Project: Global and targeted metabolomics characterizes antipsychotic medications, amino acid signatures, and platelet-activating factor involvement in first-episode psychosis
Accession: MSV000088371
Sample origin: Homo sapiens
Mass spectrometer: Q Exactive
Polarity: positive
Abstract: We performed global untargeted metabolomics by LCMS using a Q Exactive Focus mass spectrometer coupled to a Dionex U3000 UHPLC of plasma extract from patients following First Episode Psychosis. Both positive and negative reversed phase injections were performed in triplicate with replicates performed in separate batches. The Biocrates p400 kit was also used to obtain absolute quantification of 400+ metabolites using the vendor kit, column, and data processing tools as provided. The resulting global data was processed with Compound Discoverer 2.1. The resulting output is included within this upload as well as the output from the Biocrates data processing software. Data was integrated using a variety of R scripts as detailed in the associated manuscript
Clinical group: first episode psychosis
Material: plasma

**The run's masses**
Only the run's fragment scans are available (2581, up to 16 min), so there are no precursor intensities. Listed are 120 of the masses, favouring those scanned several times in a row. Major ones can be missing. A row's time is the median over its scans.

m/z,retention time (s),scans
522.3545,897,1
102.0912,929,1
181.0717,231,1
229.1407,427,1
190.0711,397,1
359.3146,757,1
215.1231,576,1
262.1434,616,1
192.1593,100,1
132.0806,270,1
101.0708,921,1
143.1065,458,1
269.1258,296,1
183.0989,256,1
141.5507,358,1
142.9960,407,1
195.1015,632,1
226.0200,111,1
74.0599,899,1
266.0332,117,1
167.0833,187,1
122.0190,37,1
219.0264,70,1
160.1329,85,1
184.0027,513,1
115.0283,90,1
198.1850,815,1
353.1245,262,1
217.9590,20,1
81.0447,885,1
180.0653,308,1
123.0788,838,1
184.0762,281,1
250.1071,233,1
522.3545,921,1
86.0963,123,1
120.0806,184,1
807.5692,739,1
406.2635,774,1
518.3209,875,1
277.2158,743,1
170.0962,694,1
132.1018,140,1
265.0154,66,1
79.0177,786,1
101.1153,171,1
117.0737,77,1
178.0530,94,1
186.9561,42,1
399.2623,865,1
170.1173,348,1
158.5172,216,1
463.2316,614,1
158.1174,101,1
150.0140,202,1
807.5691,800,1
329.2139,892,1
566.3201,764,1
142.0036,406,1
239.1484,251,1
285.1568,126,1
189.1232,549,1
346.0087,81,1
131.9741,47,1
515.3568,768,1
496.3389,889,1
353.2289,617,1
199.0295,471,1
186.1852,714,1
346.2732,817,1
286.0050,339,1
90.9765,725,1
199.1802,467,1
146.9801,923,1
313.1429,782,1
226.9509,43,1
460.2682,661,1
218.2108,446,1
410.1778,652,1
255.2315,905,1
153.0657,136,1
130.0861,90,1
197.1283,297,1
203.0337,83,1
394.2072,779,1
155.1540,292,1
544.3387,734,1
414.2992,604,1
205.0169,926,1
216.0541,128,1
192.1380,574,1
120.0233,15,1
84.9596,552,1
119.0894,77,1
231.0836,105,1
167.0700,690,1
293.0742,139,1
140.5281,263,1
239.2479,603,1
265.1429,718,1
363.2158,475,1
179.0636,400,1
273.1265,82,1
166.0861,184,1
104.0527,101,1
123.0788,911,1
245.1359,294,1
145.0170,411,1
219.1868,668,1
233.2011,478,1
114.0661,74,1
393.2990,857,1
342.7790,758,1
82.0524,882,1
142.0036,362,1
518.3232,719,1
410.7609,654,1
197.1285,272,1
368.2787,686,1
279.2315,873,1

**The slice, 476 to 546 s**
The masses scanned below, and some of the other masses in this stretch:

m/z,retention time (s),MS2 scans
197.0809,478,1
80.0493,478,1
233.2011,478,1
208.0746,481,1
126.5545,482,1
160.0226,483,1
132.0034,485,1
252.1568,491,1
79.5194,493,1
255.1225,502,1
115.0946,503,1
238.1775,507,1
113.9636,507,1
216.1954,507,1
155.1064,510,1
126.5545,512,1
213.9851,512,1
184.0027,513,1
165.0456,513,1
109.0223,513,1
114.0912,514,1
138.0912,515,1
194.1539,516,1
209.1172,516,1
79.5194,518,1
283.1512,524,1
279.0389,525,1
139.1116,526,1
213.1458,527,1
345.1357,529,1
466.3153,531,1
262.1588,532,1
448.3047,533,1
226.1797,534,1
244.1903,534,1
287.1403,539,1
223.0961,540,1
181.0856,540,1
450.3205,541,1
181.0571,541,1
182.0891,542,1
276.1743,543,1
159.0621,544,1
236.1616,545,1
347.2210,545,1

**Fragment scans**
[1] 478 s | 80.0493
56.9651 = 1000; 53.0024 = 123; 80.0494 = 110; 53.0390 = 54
Best ion formula, uncertain: C5H6N+. Much of the strong signal is not assigned to this ion.

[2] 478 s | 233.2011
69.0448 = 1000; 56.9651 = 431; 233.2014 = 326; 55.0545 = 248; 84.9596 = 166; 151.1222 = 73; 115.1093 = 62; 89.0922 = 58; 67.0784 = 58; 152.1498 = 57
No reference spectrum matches. No formula scored well. Small ions: 151.1222 C9H15N2+, 69.0448 C3H5N2+, 55.0545 C4H7+.

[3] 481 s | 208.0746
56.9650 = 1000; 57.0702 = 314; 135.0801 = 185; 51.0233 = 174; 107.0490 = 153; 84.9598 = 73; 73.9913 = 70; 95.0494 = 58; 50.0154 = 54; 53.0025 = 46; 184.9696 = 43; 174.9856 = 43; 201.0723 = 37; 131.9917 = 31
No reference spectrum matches. No formula scored well. Small ions: 57.0702 C4H9+, 51.0233 C4H3+.

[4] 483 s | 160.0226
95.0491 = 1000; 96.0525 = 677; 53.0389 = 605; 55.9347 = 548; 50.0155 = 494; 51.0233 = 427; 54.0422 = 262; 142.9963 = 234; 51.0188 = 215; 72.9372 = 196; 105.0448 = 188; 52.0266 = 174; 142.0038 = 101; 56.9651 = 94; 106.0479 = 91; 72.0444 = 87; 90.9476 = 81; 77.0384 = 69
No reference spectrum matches. No formula scored well. Mass differences fit NH3 to 142.9963. Small ions: 105.0448 C6H5N2+, 72.0444 C3H6NO+.

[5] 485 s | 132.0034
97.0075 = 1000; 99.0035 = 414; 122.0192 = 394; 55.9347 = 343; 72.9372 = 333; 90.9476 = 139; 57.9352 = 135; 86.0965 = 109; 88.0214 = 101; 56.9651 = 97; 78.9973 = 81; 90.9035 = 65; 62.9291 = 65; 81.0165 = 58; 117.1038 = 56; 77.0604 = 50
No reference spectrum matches. No formula scored well.

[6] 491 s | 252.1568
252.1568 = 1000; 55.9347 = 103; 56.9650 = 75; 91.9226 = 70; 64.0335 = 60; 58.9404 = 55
Best ion formula, uncertain: C12H23NNaO3+. Another ion of the same compound would help confirm this.

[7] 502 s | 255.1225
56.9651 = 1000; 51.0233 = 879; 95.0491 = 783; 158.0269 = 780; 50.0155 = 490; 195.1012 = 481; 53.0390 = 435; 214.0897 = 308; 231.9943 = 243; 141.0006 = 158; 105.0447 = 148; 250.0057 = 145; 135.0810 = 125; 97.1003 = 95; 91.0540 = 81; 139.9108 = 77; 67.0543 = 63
Ion C13H19O5+, likely [M+H]+ of C13H18O5; structure open. Estimated probability 0.97.
Candidates for C13H18O5 [M+H]+, with the chance of each: 3,4-dimethyl-5-carboxyethyl-2-furanbutanoic acid, Cc1c(CCCC(=O)O)oc(CCC(=O)O)c1C (0.47); 4-methyl-5-carboxyethyl-2-furanpentanoic acid, Cc1cc(CCCCC(=O)O)oc1CCC(=O)O (0.13); not listed (0.40)
Fragment ions: 50.0155: C4H2+•; 51.0233: C4H3+; 53.0390: C4H5+; 67.0543: C5H7+ (loss of C8H12O5); 91.0540: C7H7+ (loss of C6H12O5); 95.0491: C6H7O+ (loss of C7H12O4); 97.1003: C7H13+ (loss of C6H6O5); 135.0810: C9H11O+ (loss of C4H8O4); 195.1012: C11H15O3+ (loss of C2H4O2)

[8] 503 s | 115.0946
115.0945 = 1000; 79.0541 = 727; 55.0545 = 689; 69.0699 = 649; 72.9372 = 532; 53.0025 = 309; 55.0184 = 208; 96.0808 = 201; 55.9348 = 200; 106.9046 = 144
Tentatively Caprolactam, OC1=NCCCCC1 (C6H11NO, [M+H]+). The selected precursor is its M+1 isotope peak. Estimated probability 0.67.

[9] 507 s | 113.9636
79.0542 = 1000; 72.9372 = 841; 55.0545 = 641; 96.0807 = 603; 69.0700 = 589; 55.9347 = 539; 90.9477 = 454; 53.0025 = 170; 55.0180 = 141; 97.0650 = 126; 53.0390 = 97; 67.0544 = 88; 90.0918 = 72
Probably not a sample metabolite as such: iron adduct ion, FeC2H4NO+. Estimated probability 0.93.

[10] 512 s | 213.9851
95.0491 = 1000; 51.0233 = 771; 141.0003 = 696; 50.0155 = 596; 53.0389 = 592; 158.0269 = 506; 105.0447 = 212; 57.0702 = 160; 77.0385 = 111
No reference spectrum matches. No formula scored well.

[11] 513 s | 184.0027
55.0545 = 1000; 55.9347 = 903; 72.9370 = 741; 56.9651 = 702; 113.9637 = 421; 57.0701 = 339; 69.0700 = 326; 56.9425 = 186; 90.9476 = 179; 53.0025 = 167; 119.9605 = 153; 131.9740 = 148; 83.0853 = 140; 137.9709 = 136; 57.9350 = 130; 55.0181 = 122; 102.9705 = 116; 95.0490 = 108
Likely inorganic or metal-containing ion. Estimated probability 0.80.

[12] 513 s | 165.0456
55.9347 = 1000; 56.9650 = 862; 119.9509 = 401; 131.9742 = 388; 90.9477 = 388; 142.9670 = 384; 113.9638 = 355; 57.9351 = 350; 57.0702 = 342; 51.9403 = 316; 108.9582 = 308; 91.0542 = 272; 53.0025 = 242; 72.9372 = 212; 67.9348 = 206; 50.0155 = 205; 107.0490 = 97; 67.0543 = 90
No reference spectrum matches. No formula scored well. Small ions: 91.0542 C7H7+. Often a marker: 91.0542 (benzyl or tropylium); isomers are possible.

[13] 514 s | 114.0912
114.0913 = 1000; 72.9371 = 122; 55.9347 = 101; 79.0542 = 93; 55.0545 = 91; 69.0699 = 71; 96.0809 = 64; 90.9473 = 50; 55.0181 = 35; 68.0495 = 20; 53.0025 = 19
Composition C6H12NO+; not identified further. Estimated probability 1.00.
Fragment ions: 53.0025: C3HO+; 55.0181: C3H3O+ (loss of C3H9N); 55.0545: C4H7+ (loss of C2H5NO); 68.0495: C4H6N+ (loss of C2H6O); 69.0699: C5H9+ (loss of CH3NO); 79.0542: C6H7+ (loss of H2O + NH3); 96.0809: C6H10N+ (loss of H2O); 114.0913: precursor

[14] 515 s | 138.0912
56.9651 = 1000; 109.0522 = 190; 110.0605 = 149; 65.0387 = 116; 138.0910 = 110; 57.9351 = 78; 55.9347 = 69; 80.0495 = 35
Composition C8H12NO+; not identified further. Much of the strong signal is not assigned to this ion.

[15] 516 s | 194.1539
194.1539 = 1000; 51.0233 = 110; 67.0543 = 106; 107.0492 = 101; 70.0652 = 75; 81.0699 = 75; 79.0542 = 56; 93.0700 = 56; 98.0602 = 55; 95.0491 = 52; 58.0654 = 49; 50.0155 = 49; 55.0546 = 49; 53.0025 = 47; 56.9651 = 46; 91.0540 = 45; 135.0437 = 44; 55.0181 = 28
Best ion formula, uncertain: C12H20NO+. Estimated probability 0.75.
Fragment ions: 50.0155: C4H2+•; 51.0233: C4H3+ (loss of C8H17NO); 53.0025: C3HO+ (loss of C9H19N); 55.0181: C3H3O+ (loss of C9H17N); 55.0546: C4H7+ (loss of C8H13NO); 58.0654: C3H8N+ (loss of C9H12O); 67.0543: C5H7+ (loss of C7H13NO); 70.0652: C4H8N+ (loss of C8H12O); 79.0542: C6H7+ (loss of C6H13NO); 81.0699: C6H9+ (loss of C6H11NO); 91.0540: C7H7+ (loss of C5H13NO); 93.0700: C7H9+ (loss of C5H11NO); 95.0491: C6H7O+ (loss of C6H13N); 98.0602: C5H8NO+ (loss of C7H12); 107.0492: C7H7O+ (loss of C5H13N); 194.1539: precursor

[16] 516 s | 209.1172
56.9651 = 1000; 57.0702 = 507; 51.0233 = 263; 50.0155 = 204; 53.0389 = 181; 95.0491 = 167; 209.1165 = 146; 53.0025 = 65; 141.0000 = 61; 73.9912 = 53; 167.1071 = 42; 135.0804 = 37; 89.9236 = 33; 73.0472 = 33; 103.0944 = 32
Best ion formula, uncertain: C12H17O3+. This spectrum alone may not be enough to confirm it. Estimated probability 0.62.
Fragment ions: 50.0155: C4H2+•; 51.0233: C4H3+ (loss of C8H14O3); 53.0025: C3HO+ (loss of C9H16O2); 53.0389: C4H5+ (loss of C8H12O3); 57.0702: C4H9+ (loss of C8H8O3); 95.0491: C6H7O+ (loss of C6H10O2); 167.1071: C10H15O2+ (loss of C2H2O); 209.1165: precursor

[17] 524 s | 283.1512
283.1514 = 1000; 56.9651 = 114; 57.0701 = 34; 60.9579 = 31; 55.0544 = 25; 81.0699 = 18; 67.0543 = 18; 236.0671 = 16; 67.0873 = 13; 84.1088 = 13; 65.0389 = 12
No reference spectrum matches. No formula scored well. Small ions: 81.0699 C6H9+, 67.0543 C5H7+, 65.0389 C5H5+, 57.0701 C4H9+, 55.0544 C4H7+.

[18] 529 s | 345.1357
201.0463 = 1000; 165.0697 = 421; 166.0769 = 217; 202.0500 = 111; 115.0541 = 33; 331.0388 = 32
[M+H]+ of C19H21ClN2O2, probably De(carboxymethoxy) cetirizine acetic acid, O=C(O)CN1CCN(C(c2ccccc2)c2ccc(Cl)cc2)CC1. Estimated probability 0.75. Likely class: Benzene and substituted derivatives.
Candidates for C19H21ClN2O2 [M+H]+, with the chance of each: De(carboxymethoxy) cetirizine acetic acid, O=C(O)CN1CCN(C(c2ccccc2)c2ccc(Cl)cc2)CC1 (0.75); not listed (0.25)
Fragment ions: 165.0697: C13H9+ (loss of C6H13ClN2O2); 166.0769: C13H10+•; 201.0463: C13H10Cl+ (loss of C6H12N2O2)

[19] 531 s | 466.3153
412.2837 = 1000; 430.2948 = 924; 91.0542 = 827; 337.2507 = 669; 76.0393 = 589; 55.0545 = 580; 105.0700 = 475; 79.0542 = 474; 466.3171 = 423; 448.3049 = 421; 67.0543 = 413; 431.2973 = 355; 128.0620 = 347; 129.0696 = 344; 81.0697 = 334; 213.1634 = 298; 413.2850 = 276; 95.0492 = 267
Tentatively glycocholic acid, CC(CCC(=O)NCC(=O)O)C1CCC2C3C(O)CC4CC(O)CCC4(C)C3CC(O)C12C (C26H43NO6, [M+H]+). Estimated probability 0.64. Likely class: Steroids and steroid derivatives.
Candidates for C26H43NO6 [M+H]+, with the chance of each: glycocholic acid, CC(CCC(=O)NCC(=O)O)C1CCC2C3C(O)CC4CC(O)CCC4(C)C3CC(O)C12C (0.64); CC(CCC(=O)NCC(=O)O)C1CCC2C3(O)CCC4CC(O)CCC4(C)C3CC(O)C12C (0.11); CC(CCC(=O)NCC(=O)O)C1CCC2C3CC(O)C4C(O)CCCC4(C)C3CC(O)C12C (0.03); not listed (0.22)
Fragment ions: 55.0545: C4H7+; 67.0543: C5H7+; 76.0393: C2H6NO2+; 79.0542: C6H7+; 81.0697: C6H9+; 91.0542: C7H7+; 95.0492: C6H7O+; 105.0700: C8H9+; 128.0620: C10H8+•; 129.0696: C10H9+; 213.1634: C16H21+; 337.2507: C24H33O+; 412.2837: C26H38NO3+ (loss of 3 H2O); 430.2948: C26H40NO4+ (loss of 2 H2O); 448.3049: C26H42NO5+ (loss of H2O); 466.3171: precursor

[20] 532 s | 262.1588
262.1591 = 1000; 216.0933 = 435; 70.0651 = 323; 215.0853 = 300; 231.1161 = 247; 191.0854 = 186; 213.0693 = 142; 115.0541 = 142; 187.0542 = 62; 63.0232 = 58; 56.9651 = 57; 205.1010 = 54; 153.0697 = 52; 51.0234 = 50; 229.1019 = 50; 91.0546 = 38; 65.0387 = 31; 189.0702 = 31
Composition C19H20N+; not identified further. Estimated probability 1.00.
Fragment ions: 51.0234: C4H3+; 63.0232: C5H3+ (loss of C14H17N); 65.0387: C5H5+ (loss of C14H15N); 70.0651: C4H8N+ (loss of C15H12); 91.0546: C7H7+ (loss of C12H13N); 115.0541: C9H7+ (loss of C10H13N); 153.0697: C12H9+ (loss of C7H11N); 189.0702: C15H9+ (loss of C4H11N); 191.0854: C15H11+ (loss of C4H9N); 205.1010: C16H13+ (loss of C3H7N); 216.0933: C17H12+•; 231.1161: C18H15+ (loss of CH5N); 262.1591: precursor

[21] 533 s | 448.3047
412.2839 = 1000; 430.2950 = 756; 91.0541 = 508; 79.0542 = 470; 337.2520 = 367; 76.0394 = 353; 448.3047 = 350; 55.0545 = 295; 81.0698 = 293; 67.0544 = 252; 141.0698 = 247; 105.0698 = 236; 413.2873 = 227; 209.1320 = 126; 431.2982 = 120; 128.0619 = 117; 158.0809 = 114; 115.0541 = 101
Elutes with scan 19, and the two masses fit one molecule, C26H43NO6, as [M+H]+ there and [M+H-H2O]+ here. The ion is then C26H42NO5+.
Fragment ions: 55.0545: C4H7+; 67.0544: C5H7+; 76.0394: C2H6NO2+; 79.0542: C6H7+; 81.0698: C6H9+; 91.0541: C7H7+; 105.0698: C8H9+; 115.0541: C9H7+; 128.0619: C10H8+•; 141.0698: C11H9+; 158.0809: C7H12NO3+; 209.1320: C16H17+; 337.2520: C24H33O+; 412.2839: C26H38NO3+ (loss of 2 H2O); 430.2950: C26H40NO4+ (loss of H2O); 448.3047: precursor

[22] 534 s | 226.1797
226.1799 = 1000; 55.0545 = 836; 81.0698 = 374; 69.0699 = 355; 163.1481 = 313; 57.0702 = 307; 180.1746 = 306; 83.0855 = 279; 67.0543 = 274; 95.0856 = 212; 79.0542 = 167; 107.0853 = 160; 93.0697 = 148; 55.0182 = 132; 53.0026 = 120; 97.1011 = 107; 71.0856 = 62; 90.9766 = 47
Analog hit: FA 13:1;O2 | [M+H-H2O]+ | delta -0.9840 | +HN -O. Ion formula C13H24NO2+. Suggests O replaced by NH (such as acid to amide). Treat the relationship as a lead only.
Fragment ions: 53.0026: C3HO+ (loss of C10H23NO); 55.0182: C3H3O+ (loss of C10H21NO); 55.0545: C4H7+ (loss of C9H17NO2); 57.0702: C4H9+ (loss of C9H15NO2); 67.0543: C5H7+ (loss of C8H17NO2); 69.0699: C5H9+ (loss of C8H15NO2); 71.0856: C5H11+ (loss of C8H13NO2); 79.0542: C6H7+ (loss of C7H17NO2); 81.0698: C6H9+ (loss of C7H15NO2); 83.0855: C6H11+ (loss of C7H13NO2); 93.0697: C7H9+ (loss of C6H15NO2); 95.0856: C7H11+ (loss of C6H13NO2); 97.1011: C7H13+ (loss of C6H11NO2); 107.0853: C8H11+ (loss of C5H13NO2); 163.1481: C12H19+ (loss of CH5NO2); 180.1746: C12H22N+ (loss of CH2O2); 226.1799: precursor

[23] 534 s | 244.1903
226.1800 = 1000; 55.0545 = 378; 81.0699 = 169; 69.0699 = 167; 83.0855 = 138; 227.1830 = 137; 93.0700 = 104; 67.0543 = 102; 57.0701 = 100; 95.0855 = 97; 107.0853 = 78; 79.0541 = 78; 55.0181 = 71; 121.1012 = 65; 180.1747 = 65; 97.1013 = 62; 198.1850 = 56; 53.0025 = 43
Ion C13H26NO3+, likely [M+H]+ of C13H25NO3; structure open. Estimated probability 0.99.
Fragment ions: 53.0025: C3HO+; 55.0181: C3H3O+ (loss of C10H23NO2); 55.0545: C4H7+ (loss of C9H19NO3); 57.0701: C4H9+ (loss of C9H17NO3); 67.0543: C5H7+ (loss of C8H19NO3); 69.0699: C5H9+ (loss of C8H17NO3); 79.0541: C6H7+; 81.0699: C6H9+ (loss of C7H17NO3); 83.0855: C6H11+ (loss of C7H15NO3); 93.0700: C7H9+; 95.0855: C7H11+ (loss of C6H15NO3); 97.1013: C7H13+ (loss of C6H13NO3); 107.0853: C8H11+; 121.1012: C9H13+; 180.1747: C12H22N+ (loss of CH2O2 + H2O); 198.1850: C12H24NO+ (loss of CH2O2); 226.1800: C13H24NO2+ (loss of H2O)

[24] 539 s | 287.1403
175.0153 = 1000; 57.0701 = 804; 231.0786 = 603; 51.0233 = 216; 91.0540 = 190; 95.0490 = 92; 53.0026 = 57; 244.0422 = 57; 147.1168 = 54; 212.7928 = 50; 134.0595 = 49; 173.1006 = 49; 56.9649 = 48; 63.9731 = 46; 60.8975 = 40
Ion C14H24O4P+, likely [M+H]+ of C14H23O4P; structure open. Estimated probability 0.98.
Candidates for C14H23O4P [M+H]+, with the chance of each: (2,4-ditert-butylphenyl) dihydrogen phosphate, CC(C)(C)c1ccc(OP(=O)(O)O)c(C(C)(C)C)c1 (0.33); (3,5-ditert-butylphenyl) dihydrogen phosphate, CC(C)(C)c1cc(OP(=O)(O)O)cc(C(C)(C)C)c1 (0.05); not listed (0.62)
Fragment ions: 51.0233: C4H3+; 53.0026: C3HO+; 57.0701: C4H9+; 91.0540: C7H7+ (loss of C7H17O4P); 95.0490: C6H7O+ (loss of C8H17O3P); 147.1168: C11H15+ (loss of C3H9O4P); 175.0153: C6H8O4P+ (loss of C8H16); 231.0786: C10H16O4P+ (loss of C4H8)

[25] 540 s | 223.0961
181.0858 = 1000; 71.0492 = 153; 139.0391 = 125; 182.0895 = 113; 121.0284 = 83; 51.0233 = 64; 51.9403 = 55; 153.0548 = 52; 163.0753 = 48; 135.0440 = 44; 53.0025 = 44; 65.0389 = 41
Composition C12H15O4+; not identified further. Estimated probability 1.00.
Fragment ions: 51.0233: C4H3+ (loss of C8H12O4); 53.0025: C3HO+ (loss of C9H14O3); 65.0389: C5H5+ (loss of C7H10O4); 71.0492: C4H7O+ (loss of C8H8O3); 121.0284: C7H5O2+ (loss of C5H10O2); 135.0440: C8H7O2+ (loss of C4H8O2); 139.0391: C7H7O3+ (loss of C5H8O); 153.0548: C8H9O3+ (loss of C4H6O); 163.0753: C10H11O2+ (loss of C2H4O2); 181.0858: C10H13O3+ (loss of C2H2O)

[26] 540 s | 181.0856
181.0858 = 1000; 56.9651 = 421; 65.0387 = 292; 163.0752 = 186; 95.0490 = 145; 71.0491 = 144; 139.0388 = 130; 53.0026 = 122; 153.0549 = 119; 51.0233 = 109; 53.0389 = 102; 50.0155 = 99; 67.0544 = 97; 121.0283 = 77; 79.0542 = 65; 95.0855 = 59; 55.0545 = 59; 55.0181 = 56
Composition C10H13O3+; not identified further. Possibly formed in the source. Estimated probability 1.00.
Fragment ions: 50.0155: C4H2+•; 51.0233: C4H3+ (loss of C6H10O3); 53.0026: C3HO+ (loss of C7H12O2); 53.0389: C4H5+ (loss of C6H8O3); 55.0181: C3H3O+ (loss of C7H10O2); 55.0545: C4H7+ (loss of C6H6O3); 65.0387: C5H5+ (loss of C5H8O3); 67.0544: C5H7+ (loss of C5H6O3); 71.0491: C4H7O+ (loss of C6H6O2); 79.0542: C6H7+ (loss of C4H6O3); 95.0490: C6H7O+ (loss of C4H6O2); 95.0855: C7H11+ (loss of C3H2O3); 121.0283: C7H5O2+ (loss of C3H8O); 139.0388: C7H7O3+ (loss of C3H6); 153.0549: C8H9O3+ (loss of C2H4); 163.0752: C10H11O2+ (loss of H2O); 181.0858: precursor

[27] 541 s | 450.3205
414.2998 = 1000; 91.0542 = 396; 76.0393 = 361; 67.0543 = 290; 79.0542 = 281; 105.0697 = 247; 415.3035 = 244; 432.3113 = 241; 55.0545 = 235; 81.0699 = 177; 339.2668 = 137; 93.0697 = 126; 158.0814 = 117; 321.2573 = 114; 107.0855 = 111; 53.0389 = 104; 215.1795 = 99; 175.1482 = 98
C26H43NO5, [M+H]+: Glycoursodeoxycholic acid or an isomer (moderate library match). CC(CCC(=O)NCC(=O)O)C1CCC2C3C(O)CC4CC(O)CCC4(C)C3CCC12C Could also be glycodeoxycholic acid (CC(CCC(=O)NCC(=O)O)C1CCC2C3CCC4CC(O)CCC4(C)C3CC(O)C12C).
Fragment ions: 55.0545: C4H7+; 67.0543: C5H7+; 76.0393: C2H6NO2+; 79.0542: C6H7+; 81.0699: C6H9+; 91.0542: C7H7+; 93.0697: C7H9+; 105.0697: C8H9+; 107.0855: C8H11+; 158.0814: C7H12NO3+; 175.1482: C13H19+; 215.1795: C16H23+; 321.2573: C24H33+; 339.2668: C24H35O+; 414.2998: C26H40NO3+ (loss of 2 H2O); 432.3113: C26H42NO4+ (loss of H2O)

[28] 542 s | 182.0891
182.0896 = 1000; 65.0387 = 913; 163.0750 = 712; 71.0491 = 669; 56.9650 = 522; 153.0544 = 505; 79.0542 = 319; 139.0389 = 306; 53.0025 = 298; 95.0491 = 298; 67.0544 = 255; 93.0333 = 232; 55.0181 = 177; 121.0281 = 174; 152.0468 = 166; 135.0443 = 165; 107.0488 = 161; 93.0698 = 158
Ion C10H13O3+, likely [M+H]+ of C10H12O3; structure open. The selected precursor is its M+1 isotope peak. Estimated probability 0.74.

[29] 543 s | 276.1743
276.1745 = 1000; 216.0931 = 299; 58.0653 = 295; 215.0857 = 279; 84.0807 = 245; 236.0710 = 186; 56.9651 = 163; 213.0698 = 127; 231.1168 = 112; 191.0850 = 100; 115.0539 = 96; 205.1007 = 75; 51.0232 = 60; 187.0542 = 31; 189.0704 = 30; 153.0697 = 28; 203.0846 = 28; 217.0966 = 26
Ion C20H22N+, likely [M+H]+ of C20H21N; structure open. Estimated probability 0.95. Likely class: Dibenzocycloheptenes.
Fragment ions: 51.0232: C4H3+; 58.0653: C3H8N+; 84.0807: C5H10N+ (loss of C15H12); 115.0539: C9H7+ (loss of C11H15N); 153.0697: C12H9+ (loss of C8H13N); 189.0704: C15H9+ (loss of C5H13N); 191.0850: C15H11+ (loss of C5H11N); 203.0846: C16H11+ (loss of C4H11N); 205.1007: C16H13+ (loss of C4H9N); 216.0931: C17H12+•; 231.1168: C18H15+ (loss of C2H7N); 276.1745: precursor

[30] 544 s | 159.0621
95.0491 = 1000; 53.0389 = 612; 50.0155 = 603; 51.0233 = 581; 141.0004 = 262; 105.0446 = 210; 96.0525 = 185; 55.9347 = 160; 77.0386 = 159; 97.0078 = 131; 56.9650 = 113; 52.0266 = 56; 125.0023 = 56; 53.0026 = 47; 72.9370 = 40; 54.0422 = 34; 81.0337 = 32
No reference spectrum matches. No formula scored well. Small ions: 105.0446 C6H5N2+.

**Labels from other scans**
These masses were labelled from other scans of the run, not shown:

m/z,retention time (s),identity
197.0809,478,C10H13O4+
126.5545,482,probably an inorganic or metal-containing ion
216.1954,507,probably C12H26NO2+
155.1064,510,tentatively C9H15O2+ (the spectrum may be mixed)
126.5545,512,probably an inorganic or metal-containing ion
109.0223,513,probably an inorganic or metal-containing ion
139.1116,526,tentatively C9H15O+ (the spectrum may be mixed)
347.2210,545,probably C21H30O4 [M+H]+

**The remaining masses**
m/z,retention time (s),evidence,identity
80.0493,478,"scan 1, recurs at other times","tentatively C5H6N+ (the spectrum may be mixed) (perhaps background, or a peak's tail)"
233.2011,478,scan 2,no label
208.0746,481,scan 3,no label
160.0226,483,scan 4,no label
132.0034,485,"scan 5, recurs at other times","no label (perhaps background, or a peak's tail)"
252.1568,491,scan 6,tentatively C12H23NNaO3+
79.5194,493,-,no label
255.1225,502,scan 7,probably C13H18O5 [M+H]+
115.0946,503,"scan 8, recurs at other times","perhaps an isotope peak of C6H12NO+ (perhaps background, or a peak's tail)"
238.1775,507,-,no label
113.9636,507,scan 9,probably an iron adduct ion
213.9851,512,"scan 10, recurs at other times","no label (perhaps background, or a peak's tail)"
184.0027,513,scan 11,probably an inorganic or metal-containing ion
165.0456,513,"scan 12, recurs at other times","no label (perhaps background, or a peak's tail)"
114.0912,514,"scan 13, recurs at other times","C6H12NO+ (perhaps background, or a peak's tail)"
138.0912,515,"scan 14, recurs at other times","probably C8H12NO+ (the spectrum may be mixed) (perhaps background, or a peak's tail)"
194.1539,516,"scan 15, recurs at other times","tentatively C12H20NO+ (perhaps background, or a peak's tail)"
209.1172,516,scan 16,tentatively C12H17O3+
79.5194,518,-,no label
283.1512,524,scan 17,no label
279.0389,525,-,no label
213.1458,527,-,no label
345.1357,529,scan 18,"likely De(carboxymethoxy) cetirizine acetic acid, C19H21ClN2O2 [M+H]+"
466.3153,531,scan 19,"tentatively glycocholic acid, C26H43NO6 [M+H]+"
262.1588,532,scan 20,C19H20N+
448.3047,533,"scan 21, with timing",probably [M+H-H2O]+ of the molecule that gives 466.3153 (tentatively glycocholic acid)
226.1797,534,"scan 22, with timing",probably [M+H-H2O]+ of the molecule that gives 244.1903 (C13H25NO3)
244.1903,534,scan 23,probably C13H25NO3 [M+H]+
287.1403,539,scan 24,probably C14H23O4P [M+H]+
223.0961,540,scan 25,C12H15O4+
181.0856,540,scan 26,C10H13O3+
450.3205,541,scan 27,"tentatively Glycoursodeoxycholic acid or an isomer, C26H43NO5 [M+H]+"
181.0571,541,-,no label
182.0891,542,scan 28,perhaps an isotope peak of C10H13O3+
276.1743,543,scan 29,probably C20H21N [M+H]+
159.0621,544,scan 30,no label
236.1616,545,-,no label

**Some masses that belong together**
- At 531 s, 2 masses probably come from one molecule, tentatively glycocholic acid (C26H43NO6): 466.3153 [M+H]+ and 448.3047 [M+H-H2O]+.
- At 534 s, 2 masses probably come from one molecule, C13H25NO3: 244.1903 [M+H]+ and 226.1797 [M+H-H2O]+.